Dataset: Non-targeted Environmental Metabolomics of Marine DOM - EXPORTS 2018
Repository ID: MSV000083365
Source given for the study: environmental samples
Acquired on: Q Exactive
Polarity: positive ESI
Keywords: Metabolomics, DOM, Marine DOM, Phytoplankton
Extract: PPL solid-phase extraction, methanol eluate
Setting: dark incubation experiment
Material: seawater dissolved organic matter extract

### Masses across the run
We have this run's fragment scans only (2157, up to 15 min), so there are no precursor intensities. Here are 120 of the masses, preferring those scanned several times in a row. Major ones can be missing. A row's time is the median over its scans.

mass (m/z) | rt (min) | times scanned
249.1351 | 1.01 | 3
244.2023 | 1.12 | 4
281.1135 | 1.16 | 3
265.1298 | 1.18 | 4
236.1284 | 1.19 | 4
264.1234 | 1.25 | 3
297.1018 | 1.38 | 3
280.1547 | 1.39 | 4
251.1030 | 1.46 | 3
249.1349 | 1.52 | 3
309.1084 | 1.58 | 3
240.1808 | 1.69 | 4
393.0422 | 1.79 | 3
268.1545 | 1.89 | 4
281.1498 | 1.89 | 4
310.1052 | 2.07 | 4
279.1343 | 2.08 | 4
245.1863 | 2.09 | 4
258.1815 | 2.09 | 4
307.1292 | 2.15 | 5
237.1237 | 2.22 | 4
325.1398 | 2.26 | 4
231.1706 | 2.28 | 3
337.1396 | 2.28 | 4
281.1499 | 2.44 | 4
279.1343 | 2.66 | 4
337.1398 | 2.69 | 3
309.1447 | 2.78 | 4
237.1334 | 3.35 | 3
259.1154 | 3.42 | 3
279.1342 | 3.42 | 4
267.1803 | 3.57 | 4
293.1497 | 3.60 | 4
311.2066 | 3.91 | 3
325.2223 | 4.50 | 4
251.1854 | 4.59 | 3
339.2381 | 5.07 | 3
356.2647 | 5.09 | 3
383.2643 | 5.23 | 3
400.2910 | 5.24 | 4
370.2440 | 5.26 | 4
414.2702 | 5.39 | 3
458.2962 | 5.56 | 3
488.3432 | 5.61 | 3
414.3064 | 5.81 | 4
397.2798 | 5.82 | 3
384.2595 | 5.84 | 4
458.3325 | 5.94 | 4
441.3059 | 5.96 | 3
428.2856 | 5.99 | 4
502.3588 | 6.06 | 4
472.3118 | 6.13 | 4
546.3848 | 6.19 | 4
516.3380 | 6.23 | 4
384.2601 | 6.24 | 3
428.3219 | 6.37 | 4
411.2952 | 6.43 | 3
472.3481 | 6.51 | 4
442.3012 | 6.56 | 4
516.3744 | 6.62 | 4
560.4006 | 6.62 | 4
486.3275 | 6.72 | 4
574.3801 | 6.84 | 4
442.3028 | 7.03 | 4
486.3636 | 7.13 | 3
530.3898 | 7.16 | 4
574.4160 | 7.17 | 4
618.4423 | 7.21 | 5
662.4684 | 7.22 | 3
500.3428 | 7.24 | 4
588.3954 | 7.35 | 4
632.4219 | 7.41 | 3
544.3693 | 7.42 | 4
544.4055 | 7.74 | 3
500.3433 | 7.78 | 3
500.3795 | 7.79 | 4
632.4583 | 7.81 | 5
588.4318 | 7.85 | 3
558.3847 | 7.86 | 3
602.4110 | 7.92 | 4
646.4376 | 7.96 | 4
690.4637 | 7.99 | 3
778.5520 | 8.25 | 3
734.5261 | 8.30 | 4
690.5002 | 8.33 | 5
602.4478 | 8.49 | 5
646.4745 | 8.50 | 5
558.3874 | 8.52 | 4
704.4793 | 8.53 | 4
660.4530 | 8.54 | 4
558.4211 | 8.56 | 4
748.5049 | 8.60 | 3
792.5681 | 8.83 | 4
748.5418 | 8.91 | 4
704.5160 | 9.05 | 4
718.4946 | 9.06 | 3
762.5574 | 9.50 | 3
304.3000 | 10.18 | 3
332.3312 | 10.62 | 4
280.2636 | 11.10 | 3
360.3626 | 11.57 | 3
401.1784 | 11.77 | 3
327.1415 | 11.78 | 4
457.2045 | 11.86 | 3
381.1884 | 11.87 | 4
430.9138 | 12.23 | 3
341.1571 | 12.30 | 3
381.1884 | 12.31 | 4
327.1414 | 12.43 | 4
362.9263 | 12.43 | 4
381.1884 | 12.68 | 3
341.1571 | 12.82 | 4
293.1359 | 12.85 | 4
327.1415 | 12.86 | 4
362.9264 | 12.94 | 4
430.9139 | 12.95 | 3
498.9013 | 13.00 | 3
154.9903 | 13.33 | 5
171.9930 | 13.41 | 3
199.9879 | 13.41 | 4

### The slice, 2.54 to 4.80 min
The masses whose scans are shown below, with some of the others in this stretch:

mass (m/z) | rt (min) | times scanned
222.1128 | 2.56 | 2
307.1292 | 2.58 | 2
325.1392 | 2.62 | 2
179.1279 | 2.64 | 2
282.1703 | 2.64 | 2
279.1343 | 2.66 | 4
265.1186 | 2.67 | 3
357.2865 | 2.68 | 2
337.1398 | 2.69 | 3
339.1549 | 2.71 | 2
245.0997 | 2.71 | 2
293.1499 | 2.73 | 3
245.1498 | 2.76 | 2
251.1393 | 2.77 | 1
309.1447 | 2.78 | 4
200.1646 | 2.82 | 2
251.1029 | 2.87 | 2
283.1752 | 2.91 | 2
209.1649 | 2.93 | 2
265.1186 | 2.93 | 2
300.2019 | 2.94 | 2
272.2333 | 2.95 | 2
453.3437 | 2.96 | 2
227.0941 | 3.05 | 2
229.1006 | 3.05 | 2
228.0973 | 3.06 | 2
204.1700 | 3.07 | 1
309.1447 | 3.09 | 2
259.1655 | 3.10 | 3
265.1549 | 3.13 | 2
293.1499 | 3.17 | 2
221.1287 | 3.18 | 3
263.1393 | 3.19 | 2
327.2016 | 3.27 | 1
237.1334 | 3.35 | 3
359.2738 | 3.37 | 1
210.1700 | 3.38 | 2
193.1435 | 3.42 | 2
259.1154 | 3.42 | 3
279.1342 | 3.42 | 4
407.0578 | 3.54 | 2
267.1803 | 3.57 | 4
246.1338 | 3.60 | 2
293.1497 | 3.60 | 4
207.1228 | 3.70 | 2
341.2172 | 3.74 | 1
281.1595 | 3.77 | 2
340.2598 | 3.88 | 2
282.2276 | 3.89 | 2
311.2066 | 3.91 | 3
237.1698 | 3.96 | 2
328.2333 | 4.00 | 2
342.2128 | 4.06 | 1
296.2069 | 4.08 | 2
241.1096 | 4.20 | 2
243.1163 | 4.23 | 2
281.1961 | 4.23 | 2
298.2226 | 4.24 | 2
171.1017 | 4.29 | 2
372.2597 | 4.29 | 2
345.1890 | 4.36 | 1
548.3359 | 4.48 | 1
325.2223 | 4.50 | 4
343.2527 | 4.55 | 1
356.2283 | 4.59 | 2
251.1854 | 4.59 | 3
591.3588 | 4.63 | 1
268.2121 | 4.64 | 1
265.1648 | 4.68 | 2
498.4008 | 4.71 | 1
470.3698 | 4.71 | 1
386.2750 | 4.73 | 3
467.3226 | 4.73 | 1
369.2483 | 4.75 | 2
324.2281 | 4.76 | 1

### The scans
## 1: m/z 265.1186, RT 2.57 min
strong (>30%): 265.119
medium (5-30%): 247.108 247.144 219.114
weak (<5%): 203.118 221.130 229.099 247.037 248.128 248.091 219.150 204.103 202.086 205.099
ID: Tentative composition C13H17N2O4+. A better scan would help confirm this.

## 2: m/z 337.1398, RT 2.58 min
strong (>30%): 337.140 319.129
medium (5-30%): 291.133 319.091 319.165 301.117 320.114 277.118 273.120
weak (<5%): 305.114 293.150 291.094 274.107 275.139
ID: Tentative composition C16H21N2O6+. Estimated probability 0.85.
Annotated peaks:
274.107 C15H16NO4+
275.139 C15H19N2O3+
277.118 C14H17N2O4+
293.150 C15H21N2O4+
305.114 C15H17N2O5+
319.129 C16H19N2O5+
337.140 C16H21N2O6+ (precursor)

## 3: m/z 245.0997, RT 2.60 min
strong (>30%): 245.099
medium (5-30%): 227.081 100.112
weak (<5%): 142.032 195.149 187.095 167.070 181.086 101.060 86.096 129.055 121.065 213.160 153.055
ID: Fragments with one fitting formula: 121.065 C8H9O+, 101.060 C5H9O2+, 86.096 C5H12N+.

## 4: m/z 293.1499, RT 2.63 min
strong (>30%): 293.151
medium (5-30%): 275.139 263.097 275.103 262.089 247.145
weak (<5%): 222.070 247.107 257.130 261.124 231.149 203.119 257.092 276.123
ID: Ion formula C15H21N2O4+; adduct and structure open. May be an in-source fragment.

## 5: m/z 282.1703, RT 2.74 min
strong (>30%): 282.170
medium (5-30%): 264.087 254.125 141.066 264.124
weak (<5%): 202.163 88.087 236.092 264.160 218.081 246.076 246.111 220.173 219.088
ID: Tentative composition C15H24NO4+. A better scan would help confirm this.

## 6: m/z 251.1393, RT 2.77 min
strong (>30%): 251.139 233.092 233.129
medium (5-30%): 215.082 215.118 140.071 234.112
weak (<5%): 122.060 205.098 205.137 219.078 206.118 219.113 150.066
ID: Ion C13H19N2O3+, likely [M+H]+ of C13H18N2O3; structure open. Estimated probability 0.77.
Annotated peaks:
122.060 C7H8NO+
140.071 C7H10NO2+
205.098 C11H13N2O2+
206.118 C12H16NO2+
215.118 C13H15N2O+
219.113 C12H15N2O2+
233.129 C13H17N2O2+
234.112 C13H16NO3+
251.139 C13H19N2O3+ (precursor)

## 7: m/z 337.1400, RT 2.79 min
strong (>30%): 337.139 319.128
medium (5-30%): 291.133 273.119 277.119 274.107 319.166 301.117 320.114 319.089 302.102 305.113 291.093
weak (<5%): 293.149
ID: Tentative composition C16H21N2O6+. Estimated probability 0.90.
Annotated peaks:
274.107 C15H16NO4+
277.119 C14H17N2O4+
291.133 C15H19N2O4+
293.149 C15H21N2O4+
302.102 C16H16NO5+
305.113 C15H17N2O5+
319.128 C16H19N2O5+
337.139 C16H21N2O6+ (precursor)

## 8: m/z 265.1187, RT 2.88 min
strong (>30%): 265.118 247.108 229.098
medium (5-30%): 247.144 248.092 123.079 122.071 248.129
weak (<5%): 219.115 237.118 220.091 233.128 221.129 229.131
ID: Tentative composition C13H17N2O4+. Estimated probability 0.75.
Annotated peaks:
221.129 C12H17N2O2+
229.098 C13H13N2O2+
247.108 C13H15N2O3+
248.092 C13H14NO4+
265.118 C13H17N2O4+ (precursor)

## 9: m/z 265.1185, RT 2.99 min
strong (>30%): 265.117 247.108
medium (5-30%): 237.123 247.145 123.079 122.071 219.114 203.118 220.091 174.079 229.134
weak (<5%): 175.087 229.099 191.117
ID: Neutral losses: H2O to 247.108, CO to 237.123, CH2O2 to 219.114. Fragments with one fitting formula: 122.071 C6H8N3+.

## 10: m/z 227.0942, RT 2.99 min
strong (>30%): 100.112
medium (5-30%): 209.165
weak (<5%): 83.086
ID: Ranked ion formulas (unconfirmed): C11H16ClN2O+, score 0.11. Fragments with one fitting formula: 100.112 C6H14N+.

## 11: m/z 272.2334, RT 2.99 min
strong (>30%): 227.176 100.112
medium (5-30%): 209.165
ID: Ranked ion formulas (unconfirmed): C14H30N3O2+, score 0.80. Top candidate: [M+H]+ of C14H29N3O2. If C14H30N3O2+: assigned product ions: 227.176 C12H23N2O2+, 209.165 C12H21N2O+, 100.112 C6H14N+. Neutral losses: C2H7N to 227.176.

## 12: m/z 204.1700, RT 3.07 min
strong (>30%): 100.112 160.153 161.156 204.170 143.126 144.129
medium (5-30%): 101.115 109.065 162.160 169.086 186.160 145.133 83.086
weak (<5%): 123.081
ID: Fragments with one fitting formula: 100.112 C6H14N+, 83.086 C6H11+.

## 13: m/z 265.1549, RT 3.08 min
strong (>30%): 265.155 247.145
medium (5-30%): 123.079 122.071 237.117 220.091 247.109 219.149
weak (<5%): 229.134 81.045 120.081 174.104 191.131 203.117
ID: Tentative composition C14H21N2O3+.

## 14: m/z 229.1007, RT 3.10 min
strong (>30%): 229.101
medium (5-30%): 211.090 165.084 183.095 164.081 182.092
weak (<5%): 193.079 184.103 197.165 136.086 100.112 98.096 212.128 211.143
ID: Ion C10H17N2O2S+, likely [M+H]+ of C10H16N2O2S; structure open. A better scan would help confirm this. Estimated probability 0.80.
Annotated peaks:
100.112 C6H14N+
183.095 C9H15N2S+
193.079 C10H13N2S+
211.090 C10H15N2OS+
229.101 C10H17N2O2S+ (precursor)

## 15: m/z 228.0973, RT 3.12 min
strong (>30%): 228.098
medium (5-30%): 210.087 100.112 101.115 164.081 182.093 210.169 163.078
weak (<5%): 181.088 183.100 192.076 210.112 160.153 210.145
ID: Tentative composition C9H14N3O4+. Estimated probability 0.68.
Annotated peaks:
100.112 C6H14N+
164.081 C8H10N3O+
182.093 C8H12N3O2+
183.100 C8H13N3O2+•
192.076 C9H10N3O2+
210.087 C9H12N3O3+
228.098 C9H14N3O4+ (precursor)

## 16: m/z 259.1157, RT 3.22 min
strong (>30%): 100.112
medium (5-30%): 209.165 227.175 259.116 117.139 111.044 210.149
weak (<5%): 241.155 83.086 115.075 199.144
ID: Tentative composition C10H20NaO6+. Much of the strong signal is not assigned to this ion.

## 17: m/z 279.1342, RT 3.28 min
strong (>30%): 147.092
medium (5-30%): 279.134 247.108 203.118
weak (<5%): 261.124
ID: [M+H]+ of C14H18N2O4; best candidate, uncertain: alpha-ribazole, Cc1cc2ncn(C3OC(CO)C(O)C3O)c2cc1C. Estimated probability 0.70. Likely class: Nucleoside and nucleotide analogues.
Candidates for C14H18N2O4 [M+H]+, with the chance of each:
alpha-ribazole, Cc1cc2ncn(C3OC(CO)C(O)C3O)c2cc1C, p=70%
none of these, p=30%
Annotated peaks:
147.092 C9H11N2+
203.118 C12H15N2O+
247.108 C13H15N2O3+
261.124 C14H17N2O3+
279.134 C14H19N2O4+ (precursor)

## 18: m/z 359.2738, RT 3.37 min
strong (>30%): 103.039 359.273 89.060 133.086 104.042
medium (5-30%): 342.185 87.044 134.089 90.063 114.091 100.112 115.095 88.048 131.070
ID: Ion C18H36N3O4+, likely [M+H]+ of C18H35N3O4; structure open. What was isolated is the M+1 isotope of that ion. Estimated probability 0.91.

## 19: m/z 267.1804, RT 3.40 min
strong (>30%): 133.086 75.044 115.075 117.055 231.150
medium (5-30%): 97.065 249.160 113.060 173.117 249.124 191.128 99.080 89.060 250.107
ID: Ranked ion formulas (unconfirmed): C12H27O6+, score 0.63. Top candidate: [M+H]+ of C12H26O6. If C12H27O6+: assigned product ions: 191.128 C9H19O4+, 173.117 C9H17O3+, 133.086 C6H13O3+, 117.055 C5H9O3+, 115.075 C6H11O2+, 113.060 C6H9O2+, 99.080 C6H11O+, 97.065 C6H9O+, 89.060 C4H9O2+, 75.044 C3H7O2+.

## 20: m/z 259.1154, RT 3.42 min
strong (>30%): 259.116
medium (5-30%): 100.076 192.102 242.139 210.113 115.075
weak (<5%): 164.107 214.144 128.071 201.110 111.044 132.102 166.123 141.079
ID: Ion formula C10H20NaO6+; adduct and structure open. Another ion of the same compound would help confirm this.

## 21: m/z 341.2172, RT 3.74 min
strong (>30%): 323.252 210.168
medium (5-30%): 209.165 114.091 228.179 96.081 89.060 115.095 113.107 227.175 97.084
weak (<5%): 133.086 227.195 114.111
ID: Tentative composition C15H33O8+. A better scan would help confirm this. Much of the strong signal is not assigned to this ion.

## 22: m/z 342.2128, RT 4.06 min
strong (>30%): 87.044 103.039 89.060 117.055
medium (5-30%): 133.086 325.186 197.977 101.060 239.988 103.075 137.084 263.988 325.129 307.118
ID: Ion C14H32NO8+, likely [M+NH4]+ of C14H28O8; structure open. Estimated probability 0.88.
Annotated peaks:
87.044 C4H7O2+
89.060 C4H9O2+
101.060 C5H9O2+
103.039 C4H7O3+
103.075 C5H11O2+
117.055 C5H9O3+
133.086 C6H13O3+
325.186 C14H29O8+

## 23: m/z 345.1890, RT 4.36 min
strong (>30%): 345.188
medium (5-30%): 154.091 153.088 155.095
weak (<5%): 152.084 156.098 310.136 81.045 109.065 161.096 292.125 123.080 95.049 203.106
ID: Ion formula C15H30NaO7+; adduct and structure open. Another ion of the same compound would help confirm this.

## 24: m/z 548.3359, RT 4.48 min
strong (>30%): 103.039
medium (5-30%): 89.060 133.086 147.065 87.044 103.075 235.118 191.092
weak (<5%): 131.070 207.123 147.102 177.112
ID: Likely dodecaethylene glycol, OCCOCCOCCOCCOCCOCCOCCOCCOCCOCCOCCOCCO (C24H50O13, [M+H]+). Estimated probability 0.78. Likely class: Organooxygen compounds. What was isolated is the M+1 isotope of that ion.

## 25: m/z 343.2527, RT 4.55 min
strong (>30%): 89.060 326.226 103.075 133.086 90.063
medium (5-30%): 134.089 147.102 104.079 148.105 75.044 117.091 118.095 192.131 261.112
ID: Tentative composition C15H36NO7+. What was isolated is the M+1 isotope of that ion. Estimated probability 0.51.

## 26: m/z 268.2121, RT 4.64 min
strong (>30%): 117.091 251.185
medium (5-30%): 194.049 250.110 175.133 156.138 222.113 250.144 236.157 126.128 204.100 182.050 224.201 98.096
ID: Tentative composition C12H30NO5+. Estimated probability 0.57.
Annotated peaks:
98.096 C6H12N+
117.091 C6H13O2+
126.128 C8H16N+
156.138 C9H18NO+
175.133 C9H19O3+
251.185 C12H27O5+

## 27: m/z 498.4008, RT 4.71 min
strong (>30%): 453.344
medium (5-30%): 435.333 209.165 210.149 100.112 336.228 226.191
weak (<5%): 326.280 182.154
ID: Tentative composition C25H56NO8+. This spectrum alone may not be enough to confirm it. Estimated probability 0.62.
Candidates for C25H52O8 [M+NH4]+, with the chance of each:
CCCCCCCCCCCOCCOCCOCCOCCOCCOCCOCCO, p=35%
none of these, p=65%
Annotated peaks:
182.154 C11H20NO+
210.149 C12H20NO2+
435.333 C23H47O7+
453.344 C23H49O8+

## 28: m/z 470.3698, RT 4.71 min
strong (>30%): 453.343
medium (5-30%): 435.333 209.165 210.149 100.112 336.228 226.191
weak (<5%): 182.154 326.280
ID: [M+NH4]+ of C24H44N4O4; best candidate, uncertain: O=C1CCCCC(=O)NCCCCCCNC(=O)CCCCC(=O)NCCCCCCN1. Estimated probability 0.68.
Candidates for C24H44N4O4 [M+NH4]+, with the chance of each:
O=C1CCCCC(=O)NCCCCCCNC(=O)CCCCC(=O)NCCCCCCN1, p=68%
none of these, p=32%
Annotated peaks:
100.112 C6H14N+
209.165 C12H21N2O+
210.149 C12H20NO2+
226.191 C12H24N3O+
435.333 C24H43N4O3+
453.343 C24H45N4O4+

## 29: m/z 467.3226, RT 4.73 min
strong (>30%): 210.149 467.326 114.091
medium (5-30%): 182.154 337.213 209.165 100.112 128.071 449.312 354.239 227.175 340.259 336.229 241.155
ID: Ion C24H43N4O5+, likely [M+H]+ of C24H42N4O5; structure open. Estimated probability 0.79.
Annotated peaks:
100.112 C6H14N+
114.091 C6H12NO+
128.071 C6H10NO2+
182.154 C11H20NO+
209.165 C12H21N2O+
210.149 C12H20NO2+
227.175 C12H23N2O2+
241.155 C12H21N2O3+
337.213 C18H29N2O4+
340.259 C18H34N3O3+
354.239 C18H32N3O4+
449.312 C24H41N4O4+
467.326 C24H43N4O5+ (precursor)

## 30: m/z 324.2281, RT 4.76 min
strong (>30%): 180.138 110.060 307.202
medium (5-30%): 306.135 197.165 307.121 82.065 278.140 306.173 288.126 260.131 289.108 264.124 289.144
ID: Tentative composition C17H30N3O3+. This spectrum alone may not be enough to confirm it. Estimated probability 0.60.
Annotated peaks:
82.065 C5H8N+
110.060 C6H8NO+
180.138 C11H18NO+
197.165 C11H21N2O+
307.202 C17H27N2O3+

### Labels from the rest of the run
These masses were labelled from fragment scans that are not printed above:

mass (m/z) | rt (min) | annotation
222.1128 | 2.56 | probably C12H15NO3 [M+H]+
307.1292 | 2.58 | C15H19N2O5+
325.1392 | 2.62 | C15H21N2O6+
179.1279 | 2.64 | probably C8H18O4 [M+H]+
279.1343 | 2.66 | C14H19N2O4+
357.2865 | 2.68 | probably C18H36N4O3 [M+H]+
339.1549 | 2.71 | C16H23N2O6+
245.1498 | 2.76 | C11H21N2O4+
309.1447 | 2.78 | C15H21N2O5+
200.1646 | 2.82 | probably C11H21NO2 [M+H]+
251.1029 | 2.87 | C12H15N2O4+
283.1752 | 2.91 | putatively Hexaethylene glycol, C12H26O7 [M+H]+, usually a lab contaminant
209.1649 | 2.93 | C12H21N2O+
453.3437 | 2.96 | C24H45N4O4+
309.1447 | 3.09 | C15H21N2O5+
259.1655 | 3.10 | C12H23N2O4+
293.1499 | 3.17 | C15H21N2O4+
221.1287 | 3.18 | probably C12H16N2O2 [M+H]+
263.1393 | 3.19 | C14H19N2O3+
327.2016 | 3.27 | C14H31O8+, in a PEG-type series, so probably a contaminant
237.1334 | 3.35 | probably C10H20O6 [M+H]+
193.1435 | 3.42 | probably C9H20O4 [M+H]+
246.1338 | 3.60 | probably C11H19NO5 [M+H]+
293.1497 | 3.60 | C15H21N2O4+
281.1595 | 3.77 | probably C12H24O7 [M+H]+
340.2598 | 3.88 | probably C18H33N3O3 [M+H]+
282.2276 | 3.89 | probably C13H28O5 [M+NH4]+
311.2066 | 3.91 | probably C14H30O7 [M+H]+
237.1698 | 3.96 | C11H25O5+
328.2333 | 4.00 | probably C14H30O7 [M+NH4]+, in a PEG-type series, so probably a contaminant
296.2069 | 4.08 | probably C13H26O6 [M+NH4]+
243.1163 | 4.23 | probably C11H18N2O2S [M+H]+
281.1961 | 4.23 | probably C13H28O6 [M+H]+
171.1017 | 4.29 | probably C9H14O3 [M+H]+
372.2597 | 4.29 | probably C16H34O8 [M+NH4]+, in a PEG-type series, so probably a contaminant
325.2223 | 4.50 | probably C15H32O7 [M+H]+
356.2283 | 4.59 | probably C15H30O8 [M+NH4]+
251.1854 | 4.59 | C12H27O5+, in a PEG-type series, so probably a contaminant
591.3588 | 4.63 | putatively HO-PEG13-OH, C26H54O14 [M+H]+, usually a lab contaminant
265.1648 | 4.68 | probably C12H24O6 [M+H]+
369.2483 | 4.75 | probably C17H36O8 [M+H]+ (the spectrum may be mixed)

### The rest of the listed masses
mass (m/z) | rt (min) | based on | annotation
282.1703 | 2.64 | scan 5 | tentatively C15H24NO4+
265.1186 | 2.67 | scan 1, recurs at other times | tentatively C13H17N2O4+ (perhaps background, or a peak's tail)
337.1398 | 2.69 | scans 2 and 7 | tentatively C16H21N2O6+
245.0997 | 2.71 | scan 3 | unknown
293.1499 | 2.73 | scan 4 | probably C15H21N2O4+
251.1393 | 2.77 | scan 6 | probably C13H18N2O3 [M+H]+
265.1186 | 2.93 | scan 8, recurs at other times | tentatively C13H17N2O4+ (perhaps background, or a peak's tail)
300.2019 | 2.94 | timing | probably [M+NH4]+ of the molecule that gives 283.1752 (putatively Hexaethylene glycol), usually a lab contaminant
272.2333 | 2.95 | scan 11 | unknown
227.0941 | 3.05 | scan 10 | unknown
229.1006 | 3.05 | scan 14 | probably C10H16N2O2S [M+H]+
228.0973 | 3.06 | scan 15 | tentatively C9H14N3O4+
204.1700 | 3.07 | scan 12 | unknown
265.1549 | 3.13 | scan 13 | tentatively C14H21N2O3+
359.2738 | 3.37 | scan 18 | perhaps an isotope peak of C18H36N3O4+
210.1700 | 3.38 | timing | probably [M+NH4]+ of the molecule that gives 193.1435 (C9H20O4)
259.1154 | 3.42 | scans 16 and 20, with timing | probably [M+Na]+ of the molecule that gives 237.1334 (C10H20O6)
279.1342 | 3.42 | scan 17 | tentatively alpha-ribazole, C14H18N2O4 [M+H]+
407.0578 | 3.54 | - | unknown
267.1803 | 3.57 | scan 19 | unknown
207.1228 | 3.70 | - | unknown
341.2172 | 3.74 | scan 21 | tentatively C15H33O8+ (the spectrum may be mixed)
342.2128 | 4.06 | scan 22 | probably C14H28O8 [M+NH4]+
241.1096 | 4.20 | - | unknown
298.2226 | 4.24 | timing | probably [M+NH4]+ of the molecule that gives 281.1961 (C13H28O6)
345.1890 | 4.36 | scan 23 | probably C15H30NaO7+
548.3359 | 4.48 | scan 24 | perhaps an isotope peak of C24H51O13+
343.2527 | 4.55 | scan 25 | perhaps an isotope peak of C15H36NO7+
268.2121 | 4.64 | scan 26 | tentatively C12H30NO5+, in a PEG-type series, so probably a contaminant
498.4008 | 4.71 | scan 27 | tentatively C25H56NO8+
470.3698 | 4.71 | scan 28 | tentatively O=C1CCCCC(=O)NCCCCCCNC(=O)CCCCC(=O)NCCCCCCN1, C24H44N4O4 [M+NH4]+, usually a lab contaminant
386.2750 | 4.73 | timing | probably [M+NH4]+ of the molecule that gives 369.2483 (C17H36O8)
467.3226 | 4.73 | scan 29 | probably C24H42N4O5 [M+H]+
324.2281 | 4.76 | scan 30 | tentatively C17H30N3O3+

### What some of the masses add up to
- At 2.91 min, 2 masses probably come from one molecule, putatively Hexaethylene glycol (C12H26O7), usually a lab contaminant: 283.1752 [M+H]+ and 300.2019 [M+NH4]+.
- At 3.35 min, 2 masses probably come from one molecule, C10H20O6: 237.1334 [M+H]+ and 259.1154 [M+Na]+.
- At 3.42 min, 2 masses probably come from one molecule, C9H20O4: 193.1435 [M+H]+ and 210.1700 [M+NH4]+.
- At 4.23 min, 2 masses probably come from one molecule, C13H28O6: 281.1961 [M+H]+ and 298.2226 [M+NH4]+.
- At 4.75 min, 2 masses probably come from one molecule, C17H36O8: 369.2483 [M+H]+ and 386.2750 [M+NH4]+.